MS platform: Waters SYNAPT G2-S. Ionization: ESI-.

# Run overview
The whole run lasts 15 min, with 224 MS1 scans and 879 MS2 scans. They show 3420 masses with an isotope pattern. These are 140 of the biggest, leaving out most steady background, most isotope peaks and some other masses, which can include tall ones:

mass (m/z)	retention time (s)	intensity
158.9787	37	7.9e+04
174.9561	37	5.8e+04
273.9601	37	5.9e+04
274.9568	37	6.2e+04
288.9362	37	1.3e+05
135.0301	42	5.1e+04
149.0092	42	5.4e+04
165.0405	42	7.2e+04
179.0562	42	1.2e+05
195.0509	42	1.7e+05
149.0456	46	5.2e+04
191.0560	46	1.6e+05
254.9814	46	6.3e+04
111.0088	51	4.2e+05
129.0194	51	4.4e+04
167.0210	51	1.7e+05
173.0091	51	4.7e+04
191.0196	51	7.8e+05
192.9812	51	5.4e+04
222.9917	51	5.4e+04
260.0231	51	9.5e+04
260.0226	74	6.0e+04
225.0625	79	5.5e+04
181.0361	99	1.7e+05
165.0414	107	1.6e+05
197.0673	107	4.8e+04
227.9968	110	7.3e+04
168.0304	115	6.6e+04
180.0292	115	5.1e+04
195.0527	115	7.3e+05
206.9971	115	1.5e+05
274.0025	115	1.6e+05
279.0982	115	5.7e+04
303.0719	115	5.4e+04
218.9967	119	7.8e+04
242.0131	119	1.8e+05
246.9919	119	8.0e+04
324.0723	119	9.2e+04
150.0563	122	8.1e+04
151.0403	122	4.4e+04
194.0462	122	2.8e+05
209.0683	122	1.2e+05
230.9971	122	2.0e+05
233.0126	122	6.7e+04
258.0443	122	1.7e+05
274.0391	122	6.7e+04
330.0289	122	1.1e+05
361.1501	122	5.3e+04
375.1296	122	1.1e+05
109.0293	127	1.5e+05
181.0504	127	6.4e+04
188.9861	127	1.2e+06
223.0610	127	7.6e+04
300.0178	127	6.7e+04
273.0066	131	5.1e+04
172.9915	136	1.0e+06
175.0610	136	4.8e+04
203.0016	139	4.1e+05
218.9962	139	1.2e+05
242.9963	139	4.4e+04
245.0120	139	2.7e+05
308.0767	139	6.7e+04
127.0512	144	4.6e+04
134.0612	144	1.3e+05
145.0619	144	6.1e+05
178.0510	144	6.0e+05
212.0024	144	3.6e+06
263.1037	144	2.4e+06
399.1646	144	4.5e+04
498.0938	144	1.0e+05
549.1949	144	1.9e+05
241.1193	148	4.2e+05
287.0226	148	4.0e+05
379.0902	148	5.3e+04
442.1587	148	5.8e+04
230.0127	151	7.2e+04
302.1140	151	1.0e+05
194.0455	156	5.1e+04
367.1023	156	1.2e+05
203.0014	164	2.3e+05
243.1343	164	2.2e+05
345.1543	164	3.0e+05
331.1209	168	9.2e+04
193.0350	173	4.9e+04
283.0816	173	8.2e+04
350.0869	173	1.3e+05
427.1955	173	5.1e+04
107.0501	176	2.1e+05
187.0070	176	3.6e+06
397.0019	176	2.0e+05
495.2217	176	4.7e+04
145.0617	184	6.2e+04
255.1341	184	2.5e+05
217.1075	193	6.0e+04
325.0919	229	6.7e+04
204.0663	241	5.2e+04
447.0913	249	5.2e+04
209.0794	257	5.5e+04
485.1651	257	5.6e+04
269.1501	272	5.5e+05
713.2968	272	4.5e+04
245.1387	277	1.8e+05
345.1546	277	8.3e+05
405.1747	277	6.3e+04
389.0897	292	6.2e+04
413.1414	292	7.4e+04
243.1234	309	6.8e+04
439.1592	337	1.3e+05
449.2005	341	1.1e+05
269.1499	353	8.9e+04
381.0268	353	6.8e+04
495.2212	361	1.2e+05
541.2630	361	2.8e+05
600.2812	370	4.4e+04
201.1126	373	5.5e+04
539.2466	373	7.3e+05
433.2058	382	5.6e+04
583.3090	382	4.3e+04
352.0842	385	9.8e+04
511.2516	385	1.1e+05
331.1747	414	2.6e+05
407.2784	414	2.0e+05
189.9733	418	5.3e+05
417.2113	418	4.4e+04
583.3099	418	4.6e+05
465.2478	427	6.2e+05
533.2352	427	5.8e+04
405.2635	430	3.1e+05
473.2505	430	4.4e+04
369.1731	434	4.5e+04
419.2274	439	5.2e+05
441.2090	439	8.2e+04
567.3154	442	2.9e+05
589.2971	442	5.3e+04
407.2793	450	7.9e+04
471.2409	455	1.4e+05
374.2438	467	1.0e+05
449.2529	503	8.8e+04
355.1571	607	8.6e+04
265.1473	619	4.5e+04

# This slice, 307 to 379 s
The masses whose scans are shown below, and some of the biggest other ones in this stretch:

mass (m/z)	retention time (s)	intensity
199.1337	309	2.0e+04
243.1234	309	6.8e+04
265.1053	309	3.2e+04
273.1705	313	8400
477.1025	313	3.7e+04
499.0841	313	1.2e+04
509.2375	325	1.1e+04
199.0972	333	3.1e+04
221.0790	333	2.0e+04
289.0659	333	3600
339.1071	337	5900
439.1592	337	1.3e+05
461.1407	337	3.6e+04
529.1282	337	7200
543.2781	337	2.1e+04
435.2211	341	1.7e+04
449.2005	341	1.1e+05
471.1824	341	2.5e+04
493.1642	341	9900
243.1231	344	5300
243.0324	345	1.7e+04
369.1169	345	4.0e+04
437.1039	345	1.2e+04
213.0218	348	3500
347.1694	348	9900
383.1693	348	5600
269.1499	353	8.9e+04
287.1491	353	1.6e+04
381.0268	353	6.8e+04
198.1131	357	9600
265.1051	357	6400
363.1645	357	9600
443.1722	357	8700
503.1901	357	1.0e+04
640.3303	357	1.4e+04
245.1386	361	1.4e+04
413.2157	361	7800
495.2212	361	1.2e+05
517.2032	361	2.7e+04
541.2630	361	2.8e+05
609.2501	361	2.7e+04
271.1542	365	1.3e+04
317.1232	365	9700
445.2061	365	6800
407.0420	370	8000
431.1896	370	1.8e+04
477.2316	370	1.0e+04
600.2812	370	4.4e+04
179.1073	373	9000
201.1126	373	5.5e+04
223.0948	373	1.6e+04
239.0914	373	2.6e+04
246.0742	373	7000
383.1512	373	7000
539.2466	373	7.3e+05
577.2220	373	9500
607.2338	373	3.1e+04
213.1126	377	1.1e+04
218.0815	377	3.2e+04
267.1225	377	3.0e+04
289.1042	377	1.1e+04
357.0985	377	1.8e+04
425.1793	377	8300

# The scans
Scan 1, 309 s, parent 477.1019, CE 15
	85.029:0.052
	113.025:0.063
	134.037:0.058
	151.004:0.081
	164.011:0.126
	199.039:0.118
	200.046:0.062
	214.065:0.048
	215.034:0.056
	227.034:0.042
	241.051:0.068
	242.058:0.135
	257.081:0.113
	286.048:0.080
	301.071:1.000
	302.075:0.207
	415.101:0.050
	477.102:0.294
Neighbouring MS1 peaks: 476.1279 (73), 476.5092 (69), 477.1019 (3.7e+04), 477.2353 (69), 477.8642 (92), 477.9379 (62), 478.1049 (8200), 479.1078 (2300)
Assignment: Likely formula C22H22O12 ([M-H]-, ion C22H21O12-). (p = 0.92). Class: Flavonoids.
Candidates for C22H22O12 [M-H]-, with the chance of each: Hesperetin 7-O-glucuronide, COc1ccc(C2CC(=O)c3c(O)cc(OC4OC(C(=O)O)C(O)C(O)C4O)cc3O2)cc1O 10% | none of these 90%
Peak formulas, by exact mass: m/z 85.029 C4H5O2- | m/z 113.025 C5H5O3- | m/z 199.039 C12H7O3- | m/z 215.034 C12H7O4- | m/z 227.034 C13H7O4- | m/z 241.051 C14H9O4- | m/z 257.081 C15H13O4- | m/z 301.071 C16H13O6- | m/z 415.101 C21H19O9- | m/z 477.102 precursor

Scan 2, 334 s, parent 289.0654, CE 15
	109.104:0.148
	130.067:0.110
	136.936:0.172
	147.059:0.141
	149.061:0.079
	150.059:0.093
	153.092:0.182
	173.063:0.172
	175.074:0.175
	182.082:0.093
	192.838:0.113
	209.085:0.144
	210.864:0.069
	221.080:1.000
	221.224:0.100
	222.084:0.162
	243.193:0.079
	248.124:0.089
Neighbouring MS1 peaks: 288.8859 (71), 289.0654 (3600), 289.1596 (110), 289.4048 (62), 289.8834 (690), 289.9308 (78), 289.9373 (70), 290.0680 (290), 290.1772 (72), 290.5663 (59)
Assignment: Best ion formula, uncertain: C8H14N2NaO8-. Another ion of the same compound would help confirm this. Much of the strong signal is not assigned to this ion.

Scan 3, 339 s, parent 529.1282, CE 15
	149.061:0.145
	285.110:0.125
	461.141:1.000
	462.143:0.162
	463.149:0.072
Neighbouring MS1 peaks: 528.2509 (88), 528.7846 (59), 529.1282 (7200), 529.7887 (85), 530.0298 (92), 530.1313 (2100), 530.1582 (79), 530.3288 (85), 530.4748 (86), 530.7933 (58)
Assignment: Tentative formulas, best first: C25H25N2O9S- 0.10.

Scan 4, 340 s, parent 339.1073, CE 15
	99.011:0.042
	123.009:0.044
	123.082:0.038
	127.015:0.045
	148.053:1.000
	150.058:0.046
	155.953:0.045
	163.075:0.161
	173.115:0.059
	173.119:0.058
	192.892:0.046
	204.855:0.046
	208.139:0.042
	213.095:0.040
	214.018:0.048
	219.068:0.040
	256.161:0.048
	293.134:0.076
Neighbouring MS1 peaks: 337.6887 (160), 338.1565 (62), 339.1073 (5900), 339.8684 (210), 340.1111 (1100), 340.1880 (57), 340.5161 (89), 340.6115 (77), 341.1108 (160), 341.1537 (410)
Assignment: Likely formula C16H20O8 ([M-H]-, ion C16H19O8-). (p = 0.79).
Candidates for C16H20O8 [M-H]-, with the chance of each: isoeugenol-O-glucuronide, CC=Cc1ccc(OC2OC(C(=O)O)C(O)C(O)C2O)c(OC)c1 15% | none of these 85%
Peak formulas, by exact mass: m/z 163.075 C10H11O2-

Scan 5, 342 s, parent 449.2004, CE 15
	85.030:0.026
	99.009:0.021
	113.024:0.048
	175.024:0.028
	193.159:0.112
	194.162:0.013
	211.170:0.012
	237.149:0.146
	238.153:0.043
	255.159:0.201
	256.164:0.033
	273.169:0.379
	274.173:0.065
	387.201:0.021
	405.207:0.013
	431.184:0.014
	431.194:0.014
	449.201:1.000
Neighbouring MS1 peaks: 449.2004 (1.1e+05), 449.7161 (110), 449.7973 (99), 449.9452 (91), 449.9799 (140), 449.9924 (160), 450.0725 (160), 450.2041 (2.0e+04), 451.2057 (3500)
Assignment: Best ion formula, uncertain: C20H33O11-. (p = 0.51).
Peak formulas, by exact mass: m/z 85.030 C4H5O2- | m/z 99.009 C4H3O3- | m/z 113.024 C5H5O3- | m/z 175.024 C6H7O6- | m/z 193.159 C13H21O- | m/z 237.149 C14H21O3- | m/z 255.159 C14H23O4- | m/z 273.169 C14H25O5- | m/z 387.201 C19H31O8- | m/z 449.201 precursor

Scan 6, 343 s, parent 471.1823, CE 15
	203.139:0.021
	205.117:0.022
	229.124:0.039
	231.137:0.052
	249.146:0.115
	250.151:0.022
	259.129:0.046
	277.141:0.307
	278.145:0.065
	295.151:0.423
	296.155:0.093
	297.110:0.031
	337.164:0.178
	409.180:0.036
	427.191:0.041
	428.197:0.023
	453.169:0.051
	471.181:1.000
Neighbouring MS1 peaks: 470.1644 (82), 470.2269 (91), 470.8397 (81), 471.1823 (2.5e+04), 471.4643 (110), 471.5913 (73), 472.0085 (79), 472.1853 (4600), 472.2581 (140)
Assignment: Neutral losses: C6H8O6 to 295.151.

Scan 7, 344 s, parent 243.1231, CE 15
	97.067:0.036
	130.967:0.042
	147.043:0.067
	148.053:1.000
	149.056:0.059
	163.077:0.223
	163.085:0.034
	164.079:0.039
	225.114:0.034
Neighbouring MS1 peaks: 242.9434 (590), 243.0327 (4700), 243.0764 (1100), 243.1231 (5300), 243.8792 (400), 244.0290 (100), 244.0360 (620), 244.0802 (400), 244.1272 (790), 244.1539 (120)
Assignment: Ion formula C12H19O5-; adduct and structure open. This scan alone may not settle the call. (p = 0.96) The spectrum may be mixed.
Peak formulas, by exact mass: m/z 163.077 C10H11O2-

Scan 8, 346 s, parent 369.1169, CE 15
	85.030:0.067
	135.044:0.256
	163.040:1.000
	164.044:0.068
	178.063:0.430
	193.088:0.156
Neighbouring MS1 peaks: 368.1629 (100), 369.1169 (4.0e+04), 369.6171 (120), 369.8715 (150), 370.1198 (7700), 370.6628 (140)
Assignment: Best ion formula, uncertain: C17H21O9-. This scan alone may not settle the call. (p = 0.73).
Peak formulas, by exact mass: m/z 85.030 C4H5O2- | m/z 135.044 C8H7O2- | m/z 163.040 C9H7O3- | m/z 193.088 C11H13O3-

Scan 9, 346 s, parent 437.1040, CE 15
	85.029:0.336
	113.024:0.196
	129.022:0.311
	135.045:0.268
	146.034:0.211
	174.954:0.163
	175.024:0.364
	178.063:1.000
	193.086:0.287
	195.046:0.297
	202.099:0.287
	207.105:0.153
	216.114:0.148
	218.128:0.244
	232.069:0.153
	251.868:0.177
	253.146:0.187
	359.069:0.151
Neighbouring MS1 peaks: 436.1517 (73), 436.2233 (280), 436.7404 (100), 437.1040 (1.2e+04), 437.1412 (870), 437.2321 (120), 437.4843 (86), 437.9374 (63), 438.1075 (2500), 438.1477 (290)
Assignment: Tentative formulas, best first: C15H21N2O13- 0.40.

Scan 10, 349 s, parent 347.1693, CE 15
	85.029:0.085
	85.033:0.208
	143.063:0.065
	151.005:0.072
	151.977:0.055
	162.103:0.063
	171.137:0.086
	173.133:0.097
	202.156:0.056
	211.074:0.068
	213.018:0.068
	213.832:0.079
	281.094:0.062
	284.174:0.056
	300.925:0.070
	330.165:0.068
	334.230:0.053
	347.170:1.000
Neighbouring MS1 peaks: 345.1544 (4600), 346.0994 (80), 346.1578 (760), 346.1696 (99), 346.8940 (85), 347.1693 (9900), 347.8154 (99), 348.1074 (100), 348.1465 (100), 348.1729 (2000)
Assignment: Best ion formula, uncertain: C16H27O8-. This scan alone may not settle the call.

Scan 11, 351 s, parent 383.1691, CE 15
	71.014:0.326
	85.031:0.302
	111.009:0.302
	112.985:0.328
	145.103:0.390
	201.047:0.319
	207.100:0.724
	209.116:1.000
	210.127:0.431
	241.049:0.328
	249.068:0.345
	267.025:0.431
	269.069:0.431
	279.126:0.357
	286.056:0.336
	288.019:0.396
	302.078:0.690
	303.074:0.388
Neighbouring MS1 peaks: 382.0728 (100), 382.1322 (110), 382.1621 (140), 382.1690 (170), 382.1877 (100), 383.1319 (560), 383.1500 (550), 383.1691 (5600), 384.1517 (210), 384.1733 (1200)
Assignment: Best ion formula, uncertain: C19H27O8-. This scan alone may not settle the call. Much of the strong signal is not assigned to this ion.

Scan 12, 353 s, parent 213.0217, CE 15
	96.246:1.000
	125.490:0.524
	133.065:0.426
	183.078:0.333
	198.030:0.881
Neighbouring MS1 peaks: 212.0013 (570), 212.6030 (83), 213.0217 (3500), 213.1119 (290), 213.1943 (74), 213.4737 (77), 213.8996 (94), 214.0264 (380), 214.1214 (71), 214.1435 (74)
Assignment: Ion formula C9H9O4S-; adduct and structure open. This scan alone may not settle the call. Much of the strong signal is not assigned to this ion.

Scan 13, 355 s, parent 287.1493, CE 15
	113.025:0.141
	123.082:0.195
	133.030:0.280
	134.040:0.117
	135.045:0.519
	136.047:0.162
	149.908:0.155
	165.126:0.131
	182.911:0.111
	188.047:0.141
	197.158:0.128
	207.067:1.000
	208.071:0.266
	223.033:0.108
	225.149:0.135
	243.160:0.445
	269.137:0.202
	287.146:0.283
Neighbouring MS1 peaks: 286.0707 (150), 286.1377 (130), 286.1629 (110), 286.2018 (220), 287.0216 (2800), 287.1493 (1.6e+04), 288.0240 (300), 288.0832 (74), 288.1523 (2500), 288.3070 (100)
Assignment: Best ion formula, uncertain: C14H23O6-. (p = 0.57).
Peak formulas, by exact mass: m/z 113.025 C5H5O3- | m/z 123.082 C8H11O- | m/z 133.030 C8H5O2- | m/z 135.045 C8H7O2- | m/z 207.067 C11H11O4- | m/z 225.149 C13H21O3- | m/z 243.160 C13H23O4-

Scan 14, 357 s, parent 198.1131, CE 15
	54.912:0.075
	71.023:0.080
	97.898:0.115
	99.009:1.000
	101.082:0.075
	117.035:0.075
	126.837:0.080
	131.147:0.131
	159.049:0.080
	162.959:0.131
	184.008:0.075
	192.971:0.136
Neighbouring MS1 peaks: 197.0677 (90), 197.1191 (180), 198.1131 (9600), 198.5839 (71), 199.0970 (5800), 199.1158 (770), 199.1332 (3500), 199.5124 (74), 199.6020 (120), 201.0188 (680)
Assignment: Likely formula C10H17NO3 ([M-H]-, ion C10H16NO3-). This scan alone may not settle the call. (p = 0.85).
Peak formulas, by exact mass: m/z 99.009 C4H3O3- | m/z 117.035 C8H5O-

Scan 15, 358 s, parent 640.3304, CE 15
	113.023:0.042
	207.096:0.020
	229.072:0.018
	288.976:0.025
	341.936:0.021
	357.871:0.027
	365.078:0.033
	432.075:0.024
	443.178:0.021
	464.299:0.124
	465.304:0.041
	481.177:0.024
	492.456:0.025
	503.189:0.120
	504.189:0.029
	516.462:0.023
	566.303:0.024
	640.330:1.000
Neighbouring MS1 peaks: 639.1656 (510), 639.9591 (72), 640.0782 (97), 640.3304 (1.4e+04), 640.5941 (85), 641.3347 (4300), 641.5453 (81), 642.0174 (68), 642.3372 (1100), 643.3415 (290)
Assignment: Neutral losses: C6H8O6 to 464.299. Tentative formulas, best first: C32H51NO10P- 0.35.

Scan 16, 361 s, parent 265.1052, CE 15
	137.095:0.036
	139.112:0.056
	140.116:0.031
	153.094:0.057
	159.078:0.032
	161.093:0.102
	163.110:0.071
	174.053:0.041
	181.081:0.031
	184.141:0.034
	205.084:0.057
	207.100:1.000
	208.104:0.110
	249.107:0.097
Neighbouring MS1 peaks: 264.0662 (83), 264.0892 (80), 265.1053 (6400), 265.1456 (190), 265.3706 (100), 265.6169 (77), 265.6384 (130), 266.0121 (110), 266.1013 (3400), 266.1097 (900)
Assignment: Best ion formula, uncertain: C12H18NaO5-. Another ion of the same compound would help confirm this. (p = 0.86).
Peak formulas, by exact mass: m/z 139.112 C9H15O- | m/z 153.094 C9H13O2- | m/z 163.110 C9H16NaO- | m/z 205.084 C10H14NaO3- | m/z 207.100 C10H16NaO3-

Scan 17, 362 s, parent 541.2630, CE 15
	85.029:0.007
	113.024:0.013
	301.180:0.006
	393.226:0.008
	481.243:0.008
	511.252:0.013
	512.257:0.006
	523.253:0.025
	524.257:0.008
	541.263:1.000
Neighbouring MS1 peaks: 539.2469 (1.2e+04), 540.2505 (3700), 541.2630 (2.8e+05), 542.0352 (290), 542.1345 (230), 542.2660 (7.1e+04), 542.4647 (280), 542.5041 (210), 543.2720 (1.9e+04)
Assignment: Best ion formula, uncertain: C27H41O11-. This scan alone may not settle the call. (p = 0.76).
Peak formulas, by exact mass: m/z 85.029 C4H5O2- | m/z 113.024 C5H5O3- | m/z 301.180 C19H25O3- | m/z 393.226 C22H33O6- | m/z 481.243 C25H37O9- | m/z 511.252 C26H39O10- | m/z 523.253 C27H39O10- | m/z 541.263 precursor

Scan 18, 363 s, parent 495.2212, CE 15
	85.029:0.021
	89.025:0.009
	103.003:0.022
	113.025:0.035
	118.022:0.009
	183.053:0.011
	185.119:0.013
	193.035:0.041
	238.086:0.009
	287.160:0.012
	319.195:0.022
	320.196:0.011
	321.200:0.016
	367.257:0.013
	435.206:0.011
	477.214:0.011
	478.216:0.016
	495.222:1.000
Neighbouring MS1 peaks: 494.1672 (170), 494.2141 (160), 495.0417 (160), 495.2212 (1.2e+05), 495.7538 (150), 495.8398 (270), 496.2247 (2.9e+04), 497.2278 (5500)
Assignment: Best ion formula, uncertain: C25H35O10-. This scan alone may not settle the call. (p = 0.69).
Peak formulas, by exact mass: m/z 85.029 C4H5O2- | m/z 89.025 C3H5O3- | m/z 103.003 C3H3O4- | m/z 113.025 C5H5O3- | m/z 185.119 C10H17O3- | m/z 193.035 C6H9O7- | m/z 435.206 C23H31O8- | m/z 477.214 C25H33O9- | m/z 495.222 precursor

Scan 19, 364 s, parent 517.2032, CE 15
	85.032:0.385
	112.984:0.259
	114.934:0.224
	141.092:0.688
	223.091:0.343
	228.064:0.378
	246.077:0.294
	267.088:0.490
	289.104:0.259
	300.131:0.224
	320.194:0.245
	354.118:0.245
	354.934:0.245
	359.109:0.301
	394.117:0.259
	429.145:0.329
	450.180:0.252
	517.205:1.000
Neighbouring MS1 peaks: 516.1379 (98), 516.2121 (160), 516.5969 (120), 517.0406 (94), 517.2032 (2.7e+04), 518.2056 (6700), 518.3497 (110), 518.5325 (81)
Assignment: Best ion formula, uncertain: C25H34NaO10-. Another ion of the same compound would help confirm this.

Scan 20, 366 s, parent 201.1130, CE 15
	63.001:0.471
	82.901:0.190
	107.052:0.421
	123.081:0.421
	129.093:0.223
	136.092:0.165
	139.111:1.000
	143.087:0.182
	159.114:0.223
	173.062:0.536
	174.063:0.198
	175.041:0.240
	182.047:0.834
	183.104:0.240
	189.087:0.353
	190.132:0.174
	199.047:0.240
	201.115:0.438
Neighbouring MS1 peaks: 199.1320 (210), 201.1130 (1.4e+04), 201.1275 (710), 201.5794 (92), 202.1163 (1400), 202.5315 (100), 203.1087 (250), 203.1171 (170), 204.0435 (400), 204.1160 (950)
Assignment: Ion formula C10H17O4-; adduct and structure open. Much of the strong signal is not assigned to this ion.

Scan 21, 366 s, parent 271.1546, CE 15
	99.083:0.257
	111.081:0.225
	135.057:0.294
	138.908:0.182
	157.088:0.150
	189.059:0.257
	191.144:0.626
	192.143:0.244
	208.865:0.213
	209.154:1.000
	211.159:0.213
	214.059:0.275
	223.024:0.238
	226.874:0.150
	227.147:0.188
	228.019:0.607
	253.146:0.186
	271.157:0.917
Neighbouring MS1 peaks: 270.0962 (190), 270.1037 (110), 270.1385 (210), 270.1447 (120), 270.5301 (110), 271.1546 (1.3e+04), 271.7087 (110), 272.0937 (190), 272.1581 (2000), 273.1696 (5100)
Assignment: Best ion formula, uncertain: C14H23O5-. Much of the strong signal is not assigned to this ion.

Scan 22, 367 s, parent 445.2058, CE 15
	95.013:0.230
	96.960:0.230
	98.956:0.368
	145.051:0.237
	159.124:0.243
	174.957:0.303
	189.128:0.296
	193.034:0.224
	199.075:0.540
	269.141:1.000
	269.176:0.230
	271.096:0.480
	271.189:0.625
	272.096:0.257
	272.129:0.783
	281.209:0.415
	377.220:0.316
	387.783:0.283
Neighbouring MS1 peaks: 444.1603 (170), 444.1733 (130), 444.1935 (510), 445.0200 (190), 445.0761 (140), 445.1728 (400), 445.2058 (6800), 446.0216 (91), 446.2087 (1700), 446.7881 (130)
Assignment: Best ion formula, uncertain: C21H33O10-. This scan alone may not settle the call.

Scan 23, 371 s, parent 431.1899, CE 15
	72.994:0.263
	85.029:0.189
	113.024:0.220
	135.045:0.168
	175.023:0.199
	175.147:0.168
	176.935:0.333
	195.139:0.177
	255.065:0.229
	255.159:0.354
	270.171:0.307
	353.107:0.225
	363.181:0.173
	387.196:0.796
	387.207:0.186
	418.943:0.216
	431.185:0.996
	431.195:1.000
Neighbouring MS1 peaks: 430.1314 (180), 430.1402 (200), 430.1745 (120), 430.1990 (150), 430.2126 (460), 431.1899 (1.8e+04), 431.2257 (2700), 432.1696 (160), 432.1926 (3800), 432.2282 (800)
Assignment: Best ion formula, uncertain: C20H31O10-. This scan alone may not settle the call.

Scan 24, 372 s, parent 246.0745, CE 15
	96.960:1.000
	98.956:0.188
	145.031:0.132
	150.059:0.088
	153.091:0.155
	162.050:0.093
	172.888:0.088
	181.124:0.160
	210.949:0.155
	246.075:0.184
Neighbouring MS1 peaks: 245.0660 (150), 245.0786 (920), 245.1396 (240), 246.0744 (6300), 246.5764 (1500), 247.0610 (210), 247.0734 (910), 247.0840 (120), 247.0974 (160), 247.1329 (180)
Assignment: Reads as multiply charged ion. Another ion of the same compound would help confirm this. (p = 0.90)

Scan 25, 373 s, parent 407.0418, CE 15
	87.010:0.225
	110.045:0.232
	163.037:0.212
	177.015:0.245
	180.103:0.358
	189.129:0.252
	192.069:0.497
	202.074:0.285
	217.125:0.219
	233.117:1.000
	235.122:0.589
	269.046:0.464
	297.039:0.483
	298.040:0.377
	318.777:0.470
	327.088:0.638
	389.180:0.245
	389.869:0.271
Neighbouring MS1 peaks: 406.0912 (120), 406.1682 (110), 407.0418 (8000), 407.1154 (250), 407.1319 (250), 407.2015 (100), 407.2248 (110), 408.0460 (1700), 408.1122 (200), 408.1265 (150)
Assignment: Ion formula C18H15O9S-; adduct and structure open. This scan alone may not settle the call. Much of the strong signal is not assigned to this ion.

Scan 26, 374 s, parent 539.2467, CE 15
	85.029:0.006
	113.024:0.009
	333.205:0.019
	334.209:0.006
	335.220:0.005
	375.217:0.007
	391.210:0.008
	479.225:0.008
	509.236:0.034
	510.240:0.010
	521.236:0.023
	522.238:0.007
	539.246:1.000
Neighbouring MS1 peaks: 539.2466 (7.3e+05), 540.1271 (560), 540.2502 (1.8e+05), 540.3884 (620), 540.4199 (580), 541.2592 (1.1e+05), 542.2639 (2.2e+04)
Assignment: Neutral losses: H2O to 521.236, CH2O to 509.236, C2H4O2 to 479.225. Tentative formulas, best first: C22H39N2O13- 0.47.

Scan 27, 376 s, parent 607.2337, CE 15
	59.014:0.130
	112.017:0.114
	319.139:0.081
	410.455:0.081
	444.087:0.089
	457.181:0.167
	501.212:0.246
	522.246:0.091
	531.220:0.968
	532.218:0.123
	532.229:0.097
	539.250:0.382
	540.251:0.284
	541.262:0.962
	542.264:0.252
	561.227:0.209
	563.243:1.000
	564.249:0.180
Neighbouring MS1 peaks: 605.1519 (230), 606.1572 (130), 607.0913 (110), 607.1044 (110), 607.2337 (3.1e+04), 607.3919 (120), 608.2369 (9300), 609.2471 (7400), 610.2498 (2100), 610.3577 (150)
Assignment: Neutral losses: CO2 to 563.243, CH2O2 to 561.227.

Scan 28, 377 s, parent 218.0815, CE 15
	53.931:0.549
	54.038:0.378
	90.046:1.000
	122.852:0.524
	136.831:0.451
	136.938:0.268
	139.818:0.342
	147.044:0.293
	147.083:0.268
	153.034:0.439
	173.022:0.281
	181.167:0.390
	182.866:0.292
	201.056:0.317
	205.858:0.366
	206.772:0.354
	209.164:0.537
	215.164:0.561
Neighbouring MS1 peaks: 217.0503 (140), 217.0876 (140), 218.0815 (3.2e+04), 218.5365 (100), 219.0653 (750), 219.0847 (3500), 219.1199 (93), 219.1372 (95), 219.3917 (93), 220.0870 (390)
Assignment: Best ion formula, uncertain: C12H12NO3-. This scan alone may not settle the call. Much of the strong signal is not assigned to this ion.

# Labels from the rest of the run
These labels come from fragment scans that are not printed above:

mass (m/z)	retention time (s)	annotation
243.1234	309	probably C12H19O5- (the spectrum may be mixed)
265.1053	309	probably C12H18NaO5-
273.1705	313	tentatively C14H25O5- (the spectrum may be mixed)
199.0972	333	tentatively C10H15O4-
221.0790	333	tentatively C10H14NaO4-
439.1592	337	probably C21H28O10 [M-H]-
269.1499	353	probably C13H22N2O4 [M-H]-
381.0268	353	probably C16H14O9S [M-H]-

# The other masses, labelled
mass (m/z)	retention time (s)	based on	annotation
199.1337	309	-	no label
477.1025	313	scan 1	probably C22H22O12 [M-H]-
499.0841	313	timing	probably [M+Na-2H]- of the molecule that gives 477.1025 (C22H22O12)
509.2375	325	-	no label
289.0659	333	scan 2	tentatively C8H14N2NaO8- (the spectrum may be mixed)
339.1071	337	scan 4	probably C16H20O8 [M-H]-
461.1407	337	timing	probably [M+Na-2H]- of the molecule that gives 439.1592 (C21H28O10)
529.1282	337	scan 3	no label
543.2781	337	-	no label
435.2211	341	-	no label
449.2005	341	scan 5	tentatively C20H33O11-
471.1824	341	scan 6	no label
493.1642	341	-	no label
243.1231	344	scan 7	probably C12H19O5- (the spectrum may be mixed)
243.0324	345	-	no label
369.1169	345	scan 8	tentatively C17H21O9-
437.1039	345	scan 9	no label
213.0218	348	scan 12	probably C9H9O4S- (the spectrum may be mixed)
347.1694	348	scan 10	tentatively C16H27O8-
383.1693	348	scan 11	tentatively C19H27O8- (the spectrum may be mixed)
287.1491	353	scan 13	tentatively C14H23O6-
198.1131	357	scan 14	probably C10H17NO3 [M-H]-
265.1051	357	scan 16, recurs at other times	tentatively C12H18NaO5- (perhaps background, or a peak's tail)
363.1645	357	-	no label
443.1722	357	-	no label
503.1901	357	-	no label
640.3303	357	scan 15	no label
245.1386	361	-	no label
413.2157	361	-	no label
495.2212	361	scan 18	tentatively C25H35O10-
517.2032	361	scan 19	tentatively C25H34NaO10-
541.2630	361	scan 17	tentatively C27H41O11-
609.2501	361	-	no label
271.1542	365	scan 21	tentatively C14H23O5- (the spectrum may be mixed)
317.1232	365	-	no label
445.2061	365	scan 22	tentatively C21H33O10-
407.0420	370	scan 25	probably C18H15O9S- (the spectrum may be mixed)
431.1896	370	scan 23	tentatively C20H31O10-
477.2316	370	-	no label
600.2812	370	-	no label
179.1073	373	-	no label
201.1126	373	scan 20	probably C10H17O4- (the spectrum may be mixed)
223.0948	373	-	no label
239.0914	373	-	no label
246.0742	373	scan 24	probably a multiply charged ion
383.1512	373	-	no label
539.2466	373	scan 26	no label
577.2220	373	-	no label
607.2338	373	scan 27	no label
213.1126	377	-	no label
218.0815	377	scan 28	tentatively C12H12NO3- (the spectrum may be mixed)
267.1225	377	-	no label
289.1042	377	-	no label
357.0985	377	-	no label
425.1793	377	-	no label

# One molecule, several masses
- At 313 s, 2 masses probably come from one molecule, C22H22O12: 477.1025 [M-H]- and 499.0841 [M+Na-2H]-.
- At 337 s, 2 masses probably come from one molecule, C21H28O10: 439.1592 [M-H]- and 461.1407 [M+Na-2H]-.